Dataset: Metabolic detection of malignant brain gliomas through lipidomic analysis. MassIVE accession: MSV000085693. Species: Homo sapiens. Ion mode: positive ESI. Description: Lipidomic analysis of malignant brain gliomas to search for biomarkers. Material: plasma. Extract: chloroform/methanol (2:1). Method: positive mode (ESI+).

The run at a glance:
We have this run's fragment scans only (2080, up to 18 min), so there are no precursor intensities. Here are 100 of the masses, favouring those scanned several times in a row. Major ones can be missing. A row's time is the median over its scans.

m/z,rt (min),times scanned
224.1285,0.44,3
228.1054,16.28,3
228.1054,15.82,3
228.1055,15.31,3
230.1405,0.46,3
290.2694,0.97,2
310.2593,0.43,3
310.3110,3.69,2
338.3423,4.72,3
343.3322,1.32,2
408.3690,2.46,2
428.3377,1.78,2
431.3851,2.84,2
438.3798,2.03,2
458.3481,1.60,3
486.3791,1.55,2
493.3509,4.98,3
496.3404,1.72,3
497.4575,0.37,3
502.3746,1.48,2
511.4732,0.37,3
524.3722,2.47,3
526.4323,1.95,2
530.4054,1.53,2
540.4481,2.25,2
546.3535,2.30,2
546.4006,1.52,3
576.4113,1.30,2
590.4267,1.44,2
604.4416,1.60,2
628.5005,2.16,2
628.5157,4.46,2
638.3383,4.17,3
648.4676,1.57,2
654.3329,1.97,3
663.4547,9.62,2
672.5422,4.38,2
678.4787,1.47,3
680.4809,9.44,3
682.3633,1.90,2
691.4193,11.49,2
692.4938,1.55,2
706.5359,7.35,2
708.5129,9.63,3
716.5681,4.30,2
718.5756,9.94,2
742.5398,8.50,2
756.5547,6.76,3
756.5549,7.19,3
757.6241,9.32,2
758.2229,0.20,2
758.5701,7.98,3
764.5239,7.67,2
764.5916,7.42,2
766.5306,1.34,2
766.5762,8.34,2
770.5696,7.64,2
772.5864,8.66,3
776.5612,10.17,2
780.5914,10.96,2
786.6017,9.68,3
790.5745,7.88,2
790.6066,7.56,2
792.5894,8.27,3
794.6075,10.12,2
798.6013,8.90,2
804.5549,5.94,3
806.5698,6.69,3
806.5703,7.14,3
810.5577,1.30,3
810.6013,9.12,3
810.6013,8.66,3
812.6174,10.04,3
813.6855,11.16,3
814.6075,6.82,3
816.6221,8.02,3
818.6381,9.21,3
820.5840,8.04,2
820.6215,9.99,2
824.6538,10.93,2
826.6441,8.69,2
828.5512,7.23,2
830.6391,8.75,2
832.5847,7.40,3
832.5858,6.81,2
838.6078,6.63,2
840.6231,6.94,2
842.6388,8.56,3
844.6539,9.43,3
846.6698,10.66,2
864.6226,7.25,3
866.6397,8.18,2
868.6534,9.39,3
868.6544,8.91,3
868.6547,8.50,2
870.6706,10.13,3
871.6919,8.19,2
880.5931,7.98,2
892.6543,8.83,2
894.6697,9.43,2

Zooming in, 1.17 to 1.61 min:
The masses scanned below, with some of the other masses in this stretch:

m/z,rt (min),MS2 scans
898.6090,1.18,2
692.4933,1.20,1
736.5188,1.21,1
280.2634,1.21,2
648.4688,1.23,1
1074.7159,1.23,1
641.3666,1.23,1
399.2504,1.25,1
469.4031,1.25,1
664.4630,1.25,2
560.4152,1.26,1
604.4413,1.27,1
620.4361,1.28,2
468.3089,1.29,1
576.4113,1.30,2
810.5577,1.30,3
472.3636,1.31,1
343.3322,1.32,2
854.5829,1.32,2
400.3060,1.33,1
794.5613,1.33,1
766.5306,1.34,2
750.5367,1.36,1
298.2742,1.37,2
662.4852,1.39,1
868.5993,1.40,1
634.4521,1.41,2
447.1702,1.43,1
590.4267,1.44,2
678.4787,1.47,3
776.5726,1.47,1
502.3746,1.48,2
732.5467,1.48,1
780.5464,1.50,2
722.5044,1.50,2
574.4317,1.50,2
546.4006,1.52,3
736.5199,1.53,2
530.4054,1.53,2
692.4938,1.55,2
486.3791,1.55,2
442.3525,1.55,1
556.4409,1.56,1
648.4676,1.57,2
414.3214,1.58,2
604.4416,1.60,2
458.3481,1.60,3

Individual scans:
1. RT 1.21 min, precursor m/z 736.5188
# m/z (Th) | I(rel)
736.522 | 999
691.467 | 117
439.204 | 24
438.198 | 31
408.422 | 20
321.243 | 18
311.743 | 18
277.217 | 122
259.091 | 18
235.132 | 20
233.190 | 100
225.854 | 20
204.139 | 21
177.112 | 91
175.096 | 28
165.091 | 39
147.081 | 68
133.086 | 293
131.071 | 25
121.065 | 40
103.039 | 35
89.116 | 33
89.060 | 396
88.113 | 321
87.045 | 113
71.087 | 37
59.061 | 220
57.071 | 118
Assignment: Best ion formula, uncertain: C38H74NO12+.
Fragment ions:
  736.522 = precursor
  691.467 = C36H67O12+ loss of C2H7N
  438.198 = C18H32NO11+
  408.422 = C27H54NO+
  321.243 = C20H33O3+
  277.217 = C18H29O2+
  204.139 = C13H18NO+
  177.112 = C8H17O4+
  175.096 = C8H15O4+
  165.091 = C10H13O2+
  147.081 = C10H11O+
  133.086 = C6H13O3+
  131.071 = C6H11O3+
  121.065 = C8H9O+
  103.039 = C4H7O3+
  89.060 = C4H9O2+
  87.045 = C4H7O2+
  71.087 = C5H11+
  57.071 = C4H9+

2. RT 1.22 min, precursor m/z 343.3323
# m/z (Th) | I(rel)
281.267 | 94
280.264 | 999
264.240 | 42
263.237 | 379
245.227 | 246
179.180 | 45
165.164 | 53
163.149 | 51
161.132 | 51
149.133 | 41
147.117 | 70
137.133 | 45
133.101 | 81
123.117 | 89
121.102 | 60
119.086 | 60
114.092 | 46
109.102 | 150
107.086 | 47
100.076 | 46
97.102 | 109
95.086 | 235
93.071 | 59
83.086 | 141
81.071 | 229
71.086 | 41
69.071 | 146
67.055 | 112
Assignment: Fragments with one fitting formula: 133.101 C10H13+, 123.117 C9H15+, 121.102 C9H13+, 119.086 C9H11+, 109.102 C8H13+, 97.102 C7H13+, 95.086 C7H11+, 93.071 C7H9+, 83.086 C6H11+, 81.071 C6H9+, 69.071 C5H9+, 67.055 C5H7+.

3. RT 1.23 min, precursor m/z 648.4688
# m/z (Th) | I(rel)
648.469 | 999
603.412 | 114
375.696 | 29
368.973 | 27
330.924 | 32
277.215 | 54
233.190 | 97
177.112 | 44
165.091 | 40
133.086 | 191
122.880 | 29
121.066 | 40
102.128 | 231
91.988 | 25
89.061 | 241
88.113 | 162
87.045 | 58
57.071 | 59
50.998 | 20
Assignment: The ion is C34H66NO10+. Class: Benzene and substituted derivatives. This scan alone may not settle the call.
Fragment ions:
  648.469 = precursor
  603.412 = C32H59O10+ loss of C2H7N
  121.066 = C8H9O+
  87.045 = C4H7O2+
  57.071 = C4H9+

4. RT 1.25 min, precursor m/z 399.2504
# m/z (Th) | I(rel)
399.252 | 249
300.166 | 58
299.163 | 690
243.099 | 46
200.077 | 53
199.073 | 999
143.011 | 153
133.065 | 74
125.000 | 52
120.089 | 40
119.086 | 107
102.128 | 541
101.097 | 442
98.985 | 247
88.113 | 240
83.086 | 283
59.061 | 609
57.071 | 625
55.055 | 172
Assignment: Tri(butoxyethyl)phosphate, CCCCOCCOP(=O)(OCCOCCCC)OCCOCCCC; C18H39O7P, [M+H]+. No standard was run. Class: Organic phosphoric acids and derivatives.
Fragment ions:
  399.252 = precursor
  299.163 = C12H28O6P+
  199.073 = C6H16O5P+
  143.011 = C2H8O5P+
  133.065 = C9H9O+
  125.000 = C2H6O4P+
  119.086 = C9H11+
  101.097 = C6H13O+
  98.985 = H4O4P+
  83.086 = C6H11+
  57.071 = C4H9+
  55.055 = C4H7+
Possible structures for C18H39O7P [M+H]+ (probability):
  Tri(butoxyethyl)phosphate, CCCCOCCOP(=O)(OCCOCCCC)OCCOCCCC 0.93
  other 0.07

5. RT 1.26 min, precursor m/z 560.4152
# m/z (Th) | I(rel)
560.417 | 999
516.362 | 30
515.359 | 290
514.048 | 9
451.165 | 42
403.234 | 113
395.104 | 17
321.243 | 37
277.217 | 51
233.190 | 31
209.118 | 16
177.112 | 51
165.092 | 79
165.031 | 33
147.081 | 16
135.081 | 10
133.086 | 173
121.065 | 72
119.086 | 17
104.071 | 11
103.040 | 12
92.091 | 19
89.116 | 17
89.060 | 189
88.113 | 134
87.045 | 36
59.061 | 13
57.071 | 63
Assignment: Best ion formula, uncertain: C30H58NO8+.
Fragment ions:
  560.417 = precursor
  515.359 = C28H51O8+ loss of C2H7N
  403.234 = C20H35O8+
  277.217 = C18H29O2+
  209.118 = C12H17O3+
  165.092 = C10H13O2+
  147.081 = C10H11O+
  121.065 = C8H9O+
  119.086 = C9H11+
  103.040 = C4H7O3+
  87.045 = C4H7O2+
  57.071 = C4H9+

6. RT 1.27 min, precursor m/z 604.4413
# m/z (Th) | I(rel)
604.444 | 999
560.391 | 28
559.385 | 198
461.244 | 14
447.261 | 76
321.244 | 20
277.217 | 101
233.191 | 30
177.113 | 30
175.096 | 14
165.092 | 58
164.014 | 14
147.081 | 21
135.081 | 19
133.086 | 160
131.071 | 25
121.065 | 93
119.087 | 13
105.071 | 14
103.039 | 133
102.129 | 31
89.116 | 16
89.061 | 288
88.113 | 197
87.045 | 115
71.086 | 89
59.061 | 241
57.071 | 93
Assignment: Best ion formula, uncertain: C32H62NO9+. This scan alone may not settle the call.
Fragment ions:
  604.444 = precursor
  559.385 = C30H55O9+ loss of C2H7N
  447.261 = C22H39O9+
  321.244 = C20H33O3+
  277.217 = C18H29O2+
  233.191 = C16H25O+
  175.096 = C8H15O4+
  165.092 = C10H13O2+
  147.081 = C10H11O+
  135.081 = C9H11O+
  131.071 = C6H11O3+
  121.065 = C8H9O+
  119.087 = C9H11+
  105.071 = C8H9+
  103.039 = C4H7O3+
  87.045 = C4H7O2+
  71.086 = C5H11+
  57.071 = C4H9+

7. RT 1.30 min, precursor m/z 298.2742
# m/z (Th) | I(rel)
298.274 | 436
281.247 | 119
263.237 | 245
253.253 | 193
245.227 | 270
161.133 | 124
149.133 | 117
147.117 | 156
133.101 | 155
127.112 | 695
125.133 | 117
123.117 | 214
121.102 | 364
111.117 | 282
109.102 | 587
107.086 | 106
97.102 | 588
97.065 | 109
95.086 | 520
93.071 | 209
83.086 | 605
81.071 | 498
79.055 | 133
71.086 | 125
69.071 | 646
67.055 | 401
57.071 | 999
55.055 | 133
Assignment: The ion is C18H36NO2+.
Fragment ions:
  298.274 = precursor
  245.227 = C18H29+ loss of 2 H2O + NH3
  161.133 = C12H17+
  149.133 = C11H17+
  147.117 = C11H15+
  133.101 = C10H13+
  127.112 = C8H15O+
  125.133 = C9H17+
  123.117 = C9H15+
  121.102 = C9H13+
  111.117 = C8H15+
  109.102 = C8H13+
  107.086 = C8H11+
  97.102 = C7H13+
  97.065 = C6H9O+
  95.086 = C7H11+
  93.071 = C7H9+
  83.086 = C6H11+
  81.071 = C6H9+
  79.055 = C6H7+
  71.086 = C5H11+
  69.071 = C5H9+
  67.055 = C5H7+
  57.071 = C4H9+
  55.055 = C4H7+

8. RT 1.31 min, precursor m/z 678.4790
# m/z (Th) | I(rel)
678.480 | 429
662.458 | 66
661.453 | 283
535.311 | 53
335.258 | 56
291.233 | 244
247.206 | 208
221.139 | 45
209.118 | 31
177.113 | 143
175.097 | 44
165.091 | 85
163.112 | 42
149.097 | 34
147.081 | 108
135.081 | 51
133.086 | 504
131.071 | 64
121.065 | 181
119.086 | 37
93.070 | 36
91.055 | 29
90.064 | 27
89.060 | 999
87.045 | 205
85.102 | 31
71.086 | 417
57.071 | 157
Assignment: Ion C35H68NO11+, likely [M+NH4]+ of C35H64O11; structure open. Class: Phenol ethers.
Fragment ions:
  678.480 = precursor
  661.453 = C35H65O11+ loss of NH3
  291.233 = C19H31O2+
  221.139 = C10H21O5+
  177.113 = C8H17O4+
  175.097 = C8H15O4+
  165.091 = C10H13O2+
  163.112 = C11H15O+
  147.081 = C10H11O+
  135.081 = C9H11O+
  133.086 = C6H13O3+
  131.071 = C6H11O3+
  121.065 = C8H9O+
  89.060 = C4H9O2+
  87.045 = C4H7O2+
  71.086 = C5H11+
  57.071 = C4H9+
Possible structures for C35H64O11 [M+NH4]+ (probability):
  CCCCCCCCCc1ccc(OCCOCCOCCOCCOCCOCCOCCOCCOCCOCCO)cc1 0.29
  CCCCCCC(C)(C)c1ccc(OCCOCCOCCOCCOCCOCCOCCOCCOCCOCCO)cc1 0.14
  CC(C)C(C)CC(C)(C)c1ccc(OCCOCCOCCOCCOCCOCCOCCOCCOCCOCCO)cc1 0.06
  CC(C)CCCCCCc1ccc(OCCOCCOCCOCCOCCOCCOCCOCCOCCOCCO)cc1 0.03
  other 0.48

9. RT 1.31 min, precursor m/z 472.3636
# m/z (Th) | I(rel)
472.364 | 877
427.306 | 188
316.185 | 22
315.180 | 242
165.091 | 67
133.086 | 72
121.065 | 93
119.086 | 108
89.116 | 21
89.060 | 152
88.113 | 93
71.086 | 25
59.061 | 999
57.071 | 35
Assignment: Best ion formula, uncertain: C26H50NO6+.

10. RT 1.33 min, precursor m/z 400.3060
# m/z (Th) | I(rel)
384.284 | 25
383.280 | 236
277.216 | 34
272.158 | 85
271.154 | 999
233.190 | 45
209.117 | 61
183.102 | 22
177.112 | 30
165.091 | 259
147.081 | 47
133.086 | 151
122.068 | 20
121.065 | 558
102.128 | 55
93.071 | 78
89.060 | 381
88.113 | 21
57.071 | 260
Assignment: The ion is C22H42NO5+. Class: Benzene and substituted derivatives.
Fragment ions:
  383.280 = C22H39O5+ loss of NH3
  271.154 = C14H23O5+
  209.117 = C12H17O3+
  165.091 = C10H13O2+
  147.081 = C10H11O+
  121.065 = C8H9O+
  93.071 = C7H9+
  57.071 = C4H9+

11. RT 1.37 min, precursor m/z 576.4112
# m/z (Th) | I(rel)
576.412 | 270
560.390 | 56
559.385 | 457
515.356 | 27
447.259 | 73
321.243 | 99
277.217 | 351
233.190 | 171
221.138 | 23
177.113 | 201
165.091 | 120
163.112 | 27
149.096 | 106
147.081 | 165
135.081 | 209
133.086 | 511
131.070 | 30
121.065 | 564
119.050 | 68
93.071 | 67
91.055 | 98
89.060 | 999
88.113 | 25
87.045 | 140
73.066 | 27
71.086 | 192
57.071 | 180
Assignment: Tentatively Anapoe-X-114, CC(C)(C)CC(C)(C)c1ccc(OCCOCCOCCOCCOCCOCCOCCOCCO)cc1 (C30H54O9, [M+NH4]+).
Fragment ions:
  576.412 = precursor
  559.385 = C30H55O9+ loss of NH3
  277.217 = C18H29O2+
  177.113 = C8H17O4+
  149.096 = C10H13O+
  147.081 = C10H11O+
  135.081 = C9H11O+
  133.086 = C6H13O3+
  121.065 = C8H9O+
  119.050 = C8H7O+
  93.071 = C7H9+
  91.055 = C7H7+
  89.060 = C4H9O2+
  87.045 = C4H7O2+
  71.086 = C5H11+
  57.071 = C4H9+
Possible structures for C30H54O9 [M+NH4]+ (probability):
  Anapoe-X-114, CC(C)(C)CC(C)(C)c1ccc(OCCOCCOCCOCCOCCOCCOCCOCCO)cc1 0.53
  CCCCCCCCc1ccc(OCCOCCOCCOCCOCCOCCOCCOCCO)cc1 0.11
  other 0.36

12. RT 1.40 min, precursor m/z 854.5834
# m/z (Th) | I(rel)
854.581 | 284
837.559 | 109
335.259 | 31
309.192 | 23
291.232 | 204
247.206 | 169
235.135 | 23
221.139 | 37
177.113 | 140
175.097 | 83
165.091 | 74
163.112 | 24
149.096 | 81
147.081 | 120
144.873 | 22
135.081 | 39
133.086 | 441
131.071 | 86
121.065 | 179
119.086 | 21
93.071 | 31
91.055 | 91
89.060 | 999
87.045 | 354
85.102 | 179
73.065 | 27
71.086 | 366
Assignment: [M+NH4]+ of C43H80O15; a weak lead is CCCCCCCCCc1ccc(OCCOCCOCCOCCOCCOCCOCCOCCOCCOCCOCCOCCOCCOCCO)cc1 or something close to it.
Fragment ions:
  854.581 = precursor
  837.559 = C43H81O15+ loss of NH3
  177.113 = C8H17O4+
  175.097 = C8H15O4+
  165.091 = C10H13O2+
  149.096 = C10H13O+
  147.081 = C10H11O+
  133.086 = C6H13O3+
  131.071 = C6H11O3+
  121.065 = C8H9O+
  91.055 = C7H7+
  89.060 = C4H9O2+
  87.045 = C4H7O2+
  85.102 = C6H13+
  71.086 = C5H11+
Possible structures for C43H80O15 [M+NH4]+ (probability):
  CCCCCCCCCc1ccc(OCCOCCOCCOCCOCCOCCOCCOCCOCCOCCOCCOCCOCCOCCO)cc1 0.33
  CCC(C)CCC(CC)c1ccc(OCCOCCOCCOCCOCCOCCOCCOCCOCCOCCOCCOCCOCCOCCO)cc1 0.06
  CCCCCCC(C)(C)c1ccc(OCCOCCOCCOCCOCCOCCOCCOCCOCCOCCOCCOCCOCCOCCO)cc1 0.04
  other 0.57

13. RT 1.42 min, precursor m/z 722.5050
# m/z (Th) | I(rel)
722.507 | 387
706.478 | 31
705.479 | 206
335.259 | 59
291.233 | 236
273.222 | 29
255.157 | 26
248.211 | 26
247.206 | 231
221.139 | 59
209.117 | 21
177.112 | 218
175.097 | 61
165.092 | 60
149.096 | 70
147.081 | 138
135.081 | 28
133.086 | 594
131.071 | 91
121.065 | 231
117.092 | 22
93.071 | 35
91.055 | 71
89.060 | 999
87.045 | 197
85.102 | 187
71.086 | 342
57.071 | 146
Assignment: [M+NH4]+ of C37H68O12; a weak lead is CCCCCCCCCc1ccc(OCCOCCOCCOCCOCCOCCOCCOCCOCCOCCOCCO)cc1 or something close to it. Class: Phenol ethers.
Fragment ions:
  722.507 = precursor
  705.479 = C37H69O12+ loss of NH3
  335.259 = C21H35O3+
  291.233 = C19H31O2+
  247.206 = C17H27O+
  221.139 = C10H21O5+
  177.112 = C8H17O4+
  175.097 = C8H15O4+
  165.092 = C10H13O2+
  149.096 = C10H13O+
  147.081 = C10H11O+
  133.086 = C6H13O3+
  131.071 = C6H11O3+
  121.065 = C8H9O+
  91.055 = C7H7+
  89.060 = C4H9O2+
  87.045 = C4H7O2+
  85.102 = C6H13+
  71.086 = C5H11+
  57.071 = C4H9+
Possible structures for C37H68O12 [M+NH4]+ (probability):
  CCCCCCCCCc1ccc(OCCOCCOCCOCCOCCOCCOCCOCCOCCOCCOCCO)cc1 0.37
  CCCCCCC(C)(C)c1ccc(OCCOCCOCCOCCOCCOCCOCCOCCOCCOCCOCCO)cc1 0.11
  CCC(C)CCC(CC)c1ccc(OCCOCCOCCOCCOCCOCCOCCOCCOCCOCCOCCO)cc1 0.06
  other 0.46

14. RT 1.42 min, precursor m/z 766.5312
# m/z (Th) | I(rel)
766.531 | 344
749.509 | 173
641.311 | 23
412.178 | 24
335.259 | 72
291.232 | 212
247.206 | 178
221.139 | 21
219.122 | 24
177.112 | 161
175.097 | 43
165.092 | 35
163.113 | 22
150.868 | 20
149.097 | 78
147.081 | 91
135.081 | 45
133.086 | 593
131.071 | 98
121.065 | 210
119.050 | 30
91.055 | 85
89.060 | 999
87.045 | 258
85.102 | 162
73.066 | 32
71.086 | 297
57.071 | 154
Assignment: [M+NH4]+ of C39H72O13; a weak lead is CCCCCCCCCc1ccc(OCCOCCOCCOCCOCCOCCOCCOCCOCCOCCOCCOCCO)cc1 or something close to it.
Fragment ions:
  766.531 = precursor
  749.509 = C39H73O13+ loss of NH3
  335.259 = C21H35O3+
  291.232 = C19H31O2+
  247.206 = C17H27O+
  177.112 = C8H17O4+
  175.097 = C8H15O4+
  149.097 = C10H13O+
  147.081 = C10H11O+
  135.081 = C9H11O+
  133.086 = C6H13O3+
  131.071 = C6H11O3+
  121.065 = C8H9O+
  91.055 = C7H7+
  89.060 = C4H9O2+
  87.045 = C4H7O2+
  85.102 = C6H13+
  71.086 = C5H11+
  57.071 = C4H9+
Possible structures for C39H72O13 [M+NH4]+ (probability):
  CCCCCCCCCc1ccc(OCCOCCOCCOCCOCCOCCOCCOCCOCCOCCOCCOCCO)cc1 0.33
  CCCCCCC(C)(C)c1ccc(OCCOCCOCCOCCOCCOCCOCCOCCOCCOCCOCCOCCO)cc1 0.04
  other 0.63

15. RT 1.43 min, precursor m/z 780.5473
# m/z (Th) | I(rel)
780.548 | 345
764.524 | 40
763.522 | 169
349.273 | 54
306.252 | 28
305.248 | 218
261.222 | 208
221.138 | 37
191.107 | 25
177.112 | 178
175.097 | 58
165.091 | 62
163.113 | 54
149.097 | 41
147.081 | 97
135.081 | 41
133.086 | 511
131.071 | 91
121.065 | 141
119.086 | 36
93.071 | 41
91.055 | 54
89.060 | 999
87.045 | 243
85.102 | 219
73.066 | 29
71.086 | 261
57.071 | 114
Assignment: Ion C40H78NO13+, likely [M+NH4]+ of C40H74O13; structure open.
Fragment ions:
  780.548 = precursor
  763.522 = C40H75O13+ loss of NH3
  305.248 = C20H33O2+
  261.222 = C18H29O+
  177.112 = C8H17O4+
  175.097 = C8H15O4+
  165.091 = C10H13O2+
  163.113 = C11H15O+
  149.097 = C10H13O+
  147.081 = C10H11O+
  135.081 = C9H11O+
  133.086 = C6H13O3+
  131.071 = C6H11O3+
  121.065 = C8H9O+
  93.071 = C7H9+
  91.055 = C7H7+
  89.060 = C4H9O2+
  87.045 = C4H7O2+
  85.102 = C6H13+
  71.086 = C5H11+
  57.071 = C4H9+
Possible structures for C40H74O13 [M+NH4]+ (probability):
  CCCCCCCCCCc1ccc(OCCOCCOCCOCCOCCOCCOCCOCCOCCOCCOCCOCCO)cc1 (in silico) 0.13
  other 0.87

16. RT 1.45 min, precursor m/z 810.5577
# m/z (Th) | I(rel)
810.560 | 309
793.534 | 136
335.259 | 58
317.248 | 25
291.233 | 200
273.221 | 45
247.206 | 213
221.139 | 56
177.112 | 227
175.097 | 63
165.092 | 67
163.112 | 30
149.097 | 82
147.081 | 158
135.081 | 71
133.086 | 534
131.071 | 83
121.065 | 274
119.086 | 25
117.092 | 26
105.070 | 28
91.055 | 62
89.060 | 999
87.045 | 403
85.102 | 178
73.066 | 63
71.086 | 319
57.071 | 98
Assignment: [M+NH4]+ of C41H76O14; a weak lead is CCCCCCCCCc1ccc(OCCOCCOCCOCCOCCOCCOCCOCCOCCOCCOCCOCCOCCO)cc1 or something close to it.
Fragment ions:
  810.560 = precursor
  793.534 = C41H77O14+ loss of NH3
  335.259 = C21H35O3+
  291.233 = C19H31O2+
  247.206 = C17H27O+
  221.139 = C10H21O5+
  177.112 = C8H17O4+
  175.097 = C8H15O4+
  165.092 = C10H13O2+
  149.097 = C10H13O+
  147.081 = C10H11O+
  135.081 = C9H11O+
  133.086 = C6H13O3+
  131.071 = C6H11O3+
  121.065 = C8H9O+
  91.055 = C7H7+
  89.060 = C4H9O2+
  87.045 = C4H7O2+
  85.102 = C6H13+
  73.066 = C4H9O+
  71.086 = C5H11+
  57.071 = C4H9+
Possible structures for C41H76O14 [M+NH4]+ (probability):
  CCCCCCCCCc1ccc(OCCOCCOCCOCCOCCOCCOCCOCCOCCOCCOCCOCCOCCO)cc1 0.23
  CCCCCCC(C)(C)c1ccc(OCCOCCOCCOCCOCCOCCOCCOCCOCCOCCOCCOCCOCCO)cc1 0.05
  CCC(C)CCC(CC)c1ccc(OCCOCCOCCOCCOCCOCCOCCOCCOCCOCCOCCOCCOCCO)cc1 0.05
  CCCCCC(C)(CC)c1ccc(OCCOCCOCCOCCOCCOCCOCCOCCOCCOCCOCCOCCOCCO)cc1 0.03
  other 0.64

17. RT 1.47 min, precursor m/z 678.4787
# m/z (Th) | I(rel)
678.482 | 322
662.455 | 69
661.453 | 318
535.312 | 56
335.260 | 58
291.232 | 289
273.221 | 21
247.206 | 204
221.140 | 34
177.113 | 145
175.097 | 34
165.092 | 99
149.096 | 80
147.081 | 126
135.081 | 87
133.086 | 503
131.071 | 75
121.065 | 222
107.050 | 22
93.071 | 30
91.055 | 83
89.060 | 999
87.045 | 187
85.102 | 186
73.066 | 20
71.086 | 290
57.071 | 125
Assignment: Ion C35H68NO11+, likely [M+NH4]+ of C35H64O11; structure open. Class: Phenol ethers.
Fragment ions:
  678.482 = precursor
  661.453 = C35H65O11+ loss of NH3
  535.312 = C26H47O11+
  335.260 = C21H35O3+
  177.113 = C8H17O4+
  165.092 = C10H13O2+
  149.096 = C10H13O+
  147.081 = C10H11O+
  135.081 = C9H11O+
  133.086 = C6H13O3+
  131.071 = C6H11O3+
  121.065 = C8H9O+
  91.055 = C7H7+
  89.060 = C4H9O2+
  87.045 = C4H7O2+
  85.102 = C6H13+
  71.086 = C5H11+
  57.071 = C4H9+
Possible structures for C35H64O11 [M+NH4]+ (probability):
  CCCCCCCCCc1ccc(OCCOCCOCCOCCOCCOCCOCCOCCOCCOCCO)cc1 0.29
  CCCCCCC(C)(C)c1ccc(OCCOCCOCCOCCOCCOCCOCCOCCOCCOCCO)cc1 0.14
  CC(C)C(C)CC(C)(C)c1ccc(OCCOCCOCCOCCOCCOCCOCCOCCOCCOCCO)cc1 0.06
  CC(C)CCCCCCc1ccc(OCCOCCOCCOCCOCCOCCOCCOCCOCCOCCO)cc1 0.03
  other 0.48

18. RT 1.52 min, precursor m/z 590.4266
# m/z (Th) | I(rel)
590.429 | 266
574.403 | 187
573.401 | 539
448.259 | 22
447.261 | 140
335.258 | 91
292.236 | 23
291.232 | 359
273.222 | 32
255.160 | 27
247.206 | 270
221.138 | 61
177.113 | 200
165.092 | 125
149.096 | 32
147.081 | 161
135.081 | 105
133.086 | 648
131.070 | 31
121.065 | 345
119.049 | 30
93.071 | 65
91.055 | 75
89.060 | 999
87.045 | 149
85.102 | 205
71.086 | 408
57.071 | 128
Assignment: [M+NH4]+ of C31H56O9; a weak lead is CCCCCCCCCc1ccc(OCCOCCOCCOCCOCCOCCOCCOCCO)cc1 or something close to it. Class: Phenol ethers.
Fragment ions:
  590.429 = precursor
  573.401 = C31H57O9+ loss of NH3
  447.261 = C22H39O9+
  165.092 = C10H13O2+
  147.081 = C10H11O+
  135.081 = C9H11O+
  121.065 = C8H9O+
  93.071 = C7H9+
  91.055 = C7H7+
  87.045 = C4H7O2+
  85.102 = C6H13+
  71.086 = C5H11+
  57.071 = C4H9+
Possible structures for C31H56O9 [M+NH4]+ (probability):
  CCCCCCCCCc1ccc(OCCOCCOCCOCCOCCOCCOCCOCCO)cc1 0.42
  CCCCCCC(C)(C)c1ccc(OCCOCCOCCOCCOCCOCCOCCOCCO)cc1 0.07
  CCC(C)CCC(CC)c1ccc(OCCOCCOCCOCCOCCOCCOCCOCCO)cc1 0.03
  other 0.48

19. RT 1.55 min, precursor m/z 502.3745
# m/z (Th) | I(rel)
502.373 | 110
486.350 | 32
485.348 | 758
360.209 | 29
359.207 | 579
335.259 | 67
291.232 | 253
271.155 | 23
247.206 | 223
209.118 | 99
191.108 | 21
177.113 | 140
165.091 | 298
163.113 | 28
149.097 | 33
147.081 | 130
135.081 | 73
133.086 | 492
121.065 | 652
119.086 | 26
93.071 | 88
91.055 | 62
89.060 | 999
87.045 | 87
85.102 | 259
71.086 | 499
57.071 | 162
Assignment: Ion C27H52NO7+, likely [M+NH4]+ of C27H48O7; structure open. Class: Benzene and substituted derivatives.
Fragment ions:
  502.373 = precursor
  485.348 = C27H49O7+ loss of NH3
  359.207 = C18H31O7+
  209.118 = C12H17O3+
  165.091 = C10H13O2+
  147.081 = C10H11O+
  135.081 = C9H11O+
  121.065 = C8H9O+
  93.071 = C7H9+
  91.055 = C7H7+
  87.045 = C4H7O2+
  85.102 = C6H13+
  71.086 = C5H11+
  57.071 = C4H9+
Possible structures for C27H48O7 [M+NH4]+ (probability):
  CCCCCCC(C)(C)c1ccc(OCCOCCOCCOCCOCCOCCO)cc1 0.21
  CCCCCCCCCc1ccc(OCCOCCOCCOCCOCCOCCO)cc1 0.14
  other 0.65

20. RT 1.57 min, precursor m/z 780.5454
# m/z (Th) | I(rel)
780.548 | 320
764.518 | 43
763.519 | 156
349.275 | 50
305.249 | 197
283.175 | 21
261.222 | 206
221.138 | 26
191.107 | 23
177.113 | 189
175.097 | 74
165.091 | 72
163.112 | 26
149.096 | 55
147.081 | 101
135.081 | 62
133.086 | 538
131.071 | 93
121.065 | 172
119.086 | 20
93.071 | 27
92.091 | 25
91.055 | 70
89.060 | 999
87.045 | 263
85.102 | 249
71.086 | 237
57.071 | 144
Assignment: Ion C40H78NO13+, likely [M+NH4]+ of C40H74O13; structure open.
Fragment ions:
  780.548 = precursor
  764.518 = C39H74NO13+ loss of CH4
  349.275 = C22H37O3+
  305.249 = C20H33O2+
  261.222 = C18H29O+
  177.113 = C8H17O4+
  175.097 = C8H15O4+
  165.091 = C10H13O2+
  149.096 = C10H13O+
  147.081 = C10H11O+
  135.081 = C9H11O+
  133.086 = C6H13O3+
  131.071 = C6H11O3+
  121.065 = C8H9O+
  91.055 = C7H7+
  89.060 = C4H9O2+
  87.045 = C4H7O2+
  85.102 = C6H13+
  71.086 = C5H11+
  57.071 = C4H9+
Possible structures for C40H74O13 [M+NH4]+ (probability):
  CCCCCCCCCCc1ccc(OCCOCCOCCOCCOCCOCCOCCOCCOCCOCCOCCOCCO)cc1 (in silico) 0.13
  other 0.87

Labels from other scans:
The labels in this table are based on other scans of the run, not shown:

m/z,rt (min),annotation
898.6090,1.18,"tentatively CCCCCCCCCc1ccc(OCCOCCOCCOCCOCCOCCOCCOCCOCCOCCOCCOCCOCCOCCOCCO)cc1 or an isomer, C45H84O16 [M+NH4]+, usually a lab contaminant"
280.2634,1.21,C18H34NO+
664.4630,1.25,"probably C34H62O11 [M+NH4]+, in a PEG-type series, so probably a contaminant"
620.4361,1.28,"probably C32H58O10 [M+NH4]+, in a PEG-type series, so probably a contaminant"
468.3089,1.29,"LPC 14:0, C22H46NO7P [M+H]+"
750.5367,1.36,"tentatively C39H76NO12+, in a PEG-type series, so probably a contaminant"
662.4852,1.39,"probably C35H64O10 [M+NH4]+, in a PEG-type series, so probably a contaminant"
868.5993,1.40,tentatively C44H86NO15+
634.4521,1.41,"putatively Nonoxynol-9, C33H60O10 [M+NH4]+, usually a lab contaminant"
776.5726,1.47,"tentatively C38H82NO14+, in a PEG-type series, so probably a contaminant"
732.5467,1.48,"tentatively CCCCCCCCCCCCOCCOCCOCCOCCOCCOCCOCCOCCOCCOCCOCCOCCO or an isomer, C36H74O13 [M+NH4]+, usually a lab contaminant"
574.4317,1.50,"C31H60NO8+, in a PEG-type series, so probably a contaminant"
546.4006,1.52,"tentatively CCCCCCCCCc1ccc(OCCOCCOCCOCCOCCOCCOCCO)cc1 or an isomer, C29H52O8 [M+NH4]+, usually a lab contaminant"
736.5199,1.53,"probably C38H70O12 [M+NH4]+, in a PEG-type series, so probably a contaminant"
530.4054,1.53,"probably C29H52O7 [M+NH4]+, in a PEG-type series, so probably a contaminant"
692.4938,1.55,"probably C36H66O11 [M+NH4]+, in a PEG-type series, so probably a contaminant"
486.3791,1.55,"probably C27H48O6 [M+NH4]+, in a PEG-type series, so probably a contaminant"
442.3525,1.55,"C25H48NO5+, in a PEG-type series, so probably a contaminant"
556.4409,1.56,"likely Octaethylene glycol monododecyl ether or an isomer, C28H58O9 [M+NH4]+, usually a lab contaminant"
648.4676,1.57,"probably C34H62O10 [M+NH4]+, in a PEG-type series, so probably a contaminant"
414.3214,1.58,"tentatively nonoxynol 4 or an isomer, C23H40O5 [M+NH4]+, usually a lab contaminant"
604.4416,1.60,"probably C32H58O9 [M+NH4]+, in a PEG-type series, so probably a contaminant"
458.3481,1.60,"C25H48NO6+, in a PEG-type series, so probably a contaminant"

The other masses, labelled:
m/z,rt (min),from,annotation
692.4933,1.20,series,"likely an ethoxylated polymer, in a series with steps of C2H4O"
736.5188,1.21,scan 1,"tentatively C38H74NO12+, in a PEG-type series, so probably a contaminant"
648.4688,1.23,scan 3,"probably C34H66NO10+, in a PEG-type series, so probably a contaminant"
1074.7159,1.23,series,"likely an ethoxylated polymer, in a series with steps of C2H4O"
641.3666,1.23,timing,"probably [M+K]+ of the molecule that gives 620.4361 (C32H58O10), in a PEG-type series, so probably a contaminant"
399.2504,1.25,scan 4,"Tri(butoxyethyl)phosphate, C18H39O7P [M+H]+, usually a lab contaminant"
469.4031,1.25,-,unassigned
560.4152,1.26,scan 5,"tentatively C30H58NO8+, in a PEG-type series, so probably a contaminant"
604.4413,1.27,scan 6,"tentatively C32H62NO9+, in a PEG-type series, so probably a contaminant"
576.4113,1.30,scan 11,"tentatively Anapoe-X-114, C30H54O9 [M+NH4]+, usually a lab contaminant"
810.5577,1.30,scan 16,"tentatively CCCCCCCCCc1ccc(OCCOCCOCCOCCOCCOCCOCCOCCOCCOCCOCCOCCOCCO)cc1 or an isomer, C41H76O14 [M+NH4]+, usually a lab contaminant"
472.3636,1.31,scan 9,"tentatively C26H50NO6+, in a PEG-type series, so probably a contaminant"
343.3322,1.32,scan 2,unassigned
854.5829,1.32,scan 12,"tentatively CCCCCCCCCc1ccc(OCCOCCOCCOCCOCCOCCOCCOCCOCCOCCOCCOCCOCCOCCO)cc1 or an isomer, C43H80O15 [M+NH4]+, usually a lab contaminant"
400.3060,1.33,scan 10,"C22H42NO5+, in a PEG-type series, so probably a contaminant"
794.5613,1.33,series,"likely an ethoxylated polymer, in a series with steps of C2H4O"
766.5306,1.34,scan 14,"tentatively CCCCCCCCCc1ccc(OCCOCCOCCOCCOCCOCCOCCOCCOCCOCCOCCOCCO)cc1 or an isomer, C39H72O13 [M+NH4]+, usually a lab contaminant"
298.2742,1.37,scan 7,C18H36NO2+
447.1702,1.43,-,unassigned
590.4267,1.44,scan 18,"tentatively CCCCCCCCCc1ccc(OCCOCCOCCOCCOCCOCCOCCOCCO)cc1 or an isomer, C31H56O9 [M+NH4]+, usually a lab contaminant"
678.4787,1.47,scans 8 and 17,"probably C35H64O11 [M+NH4]+, in a PEG-type series, so probably a contaminant"
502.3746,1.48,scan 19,"probably C27H48O7 [M+NH4]+, in a PEG-type series, so probably a contaminant"
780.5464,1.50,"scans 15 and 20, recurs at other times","probably C40H74O13 [M+NH4]+ (perhaps background, or a peak's tail)"
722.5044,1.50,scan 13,"tentatively CCCCCCCCCc1ccc(OCCOCCOCCOCCOCCOCCOCCOCCOCCOCCOCCO)cc1 or an isomer, C37H68O12 [M+NH4]+, usually a lab contaminant"

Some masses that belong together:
- At 1.28 min, 2 masses probably come from one molecule, C32H58O10, in a PEG-type series, so probably a contaminant: 620.4361 [M+NH4]+ and 641.3666 [M+K]+.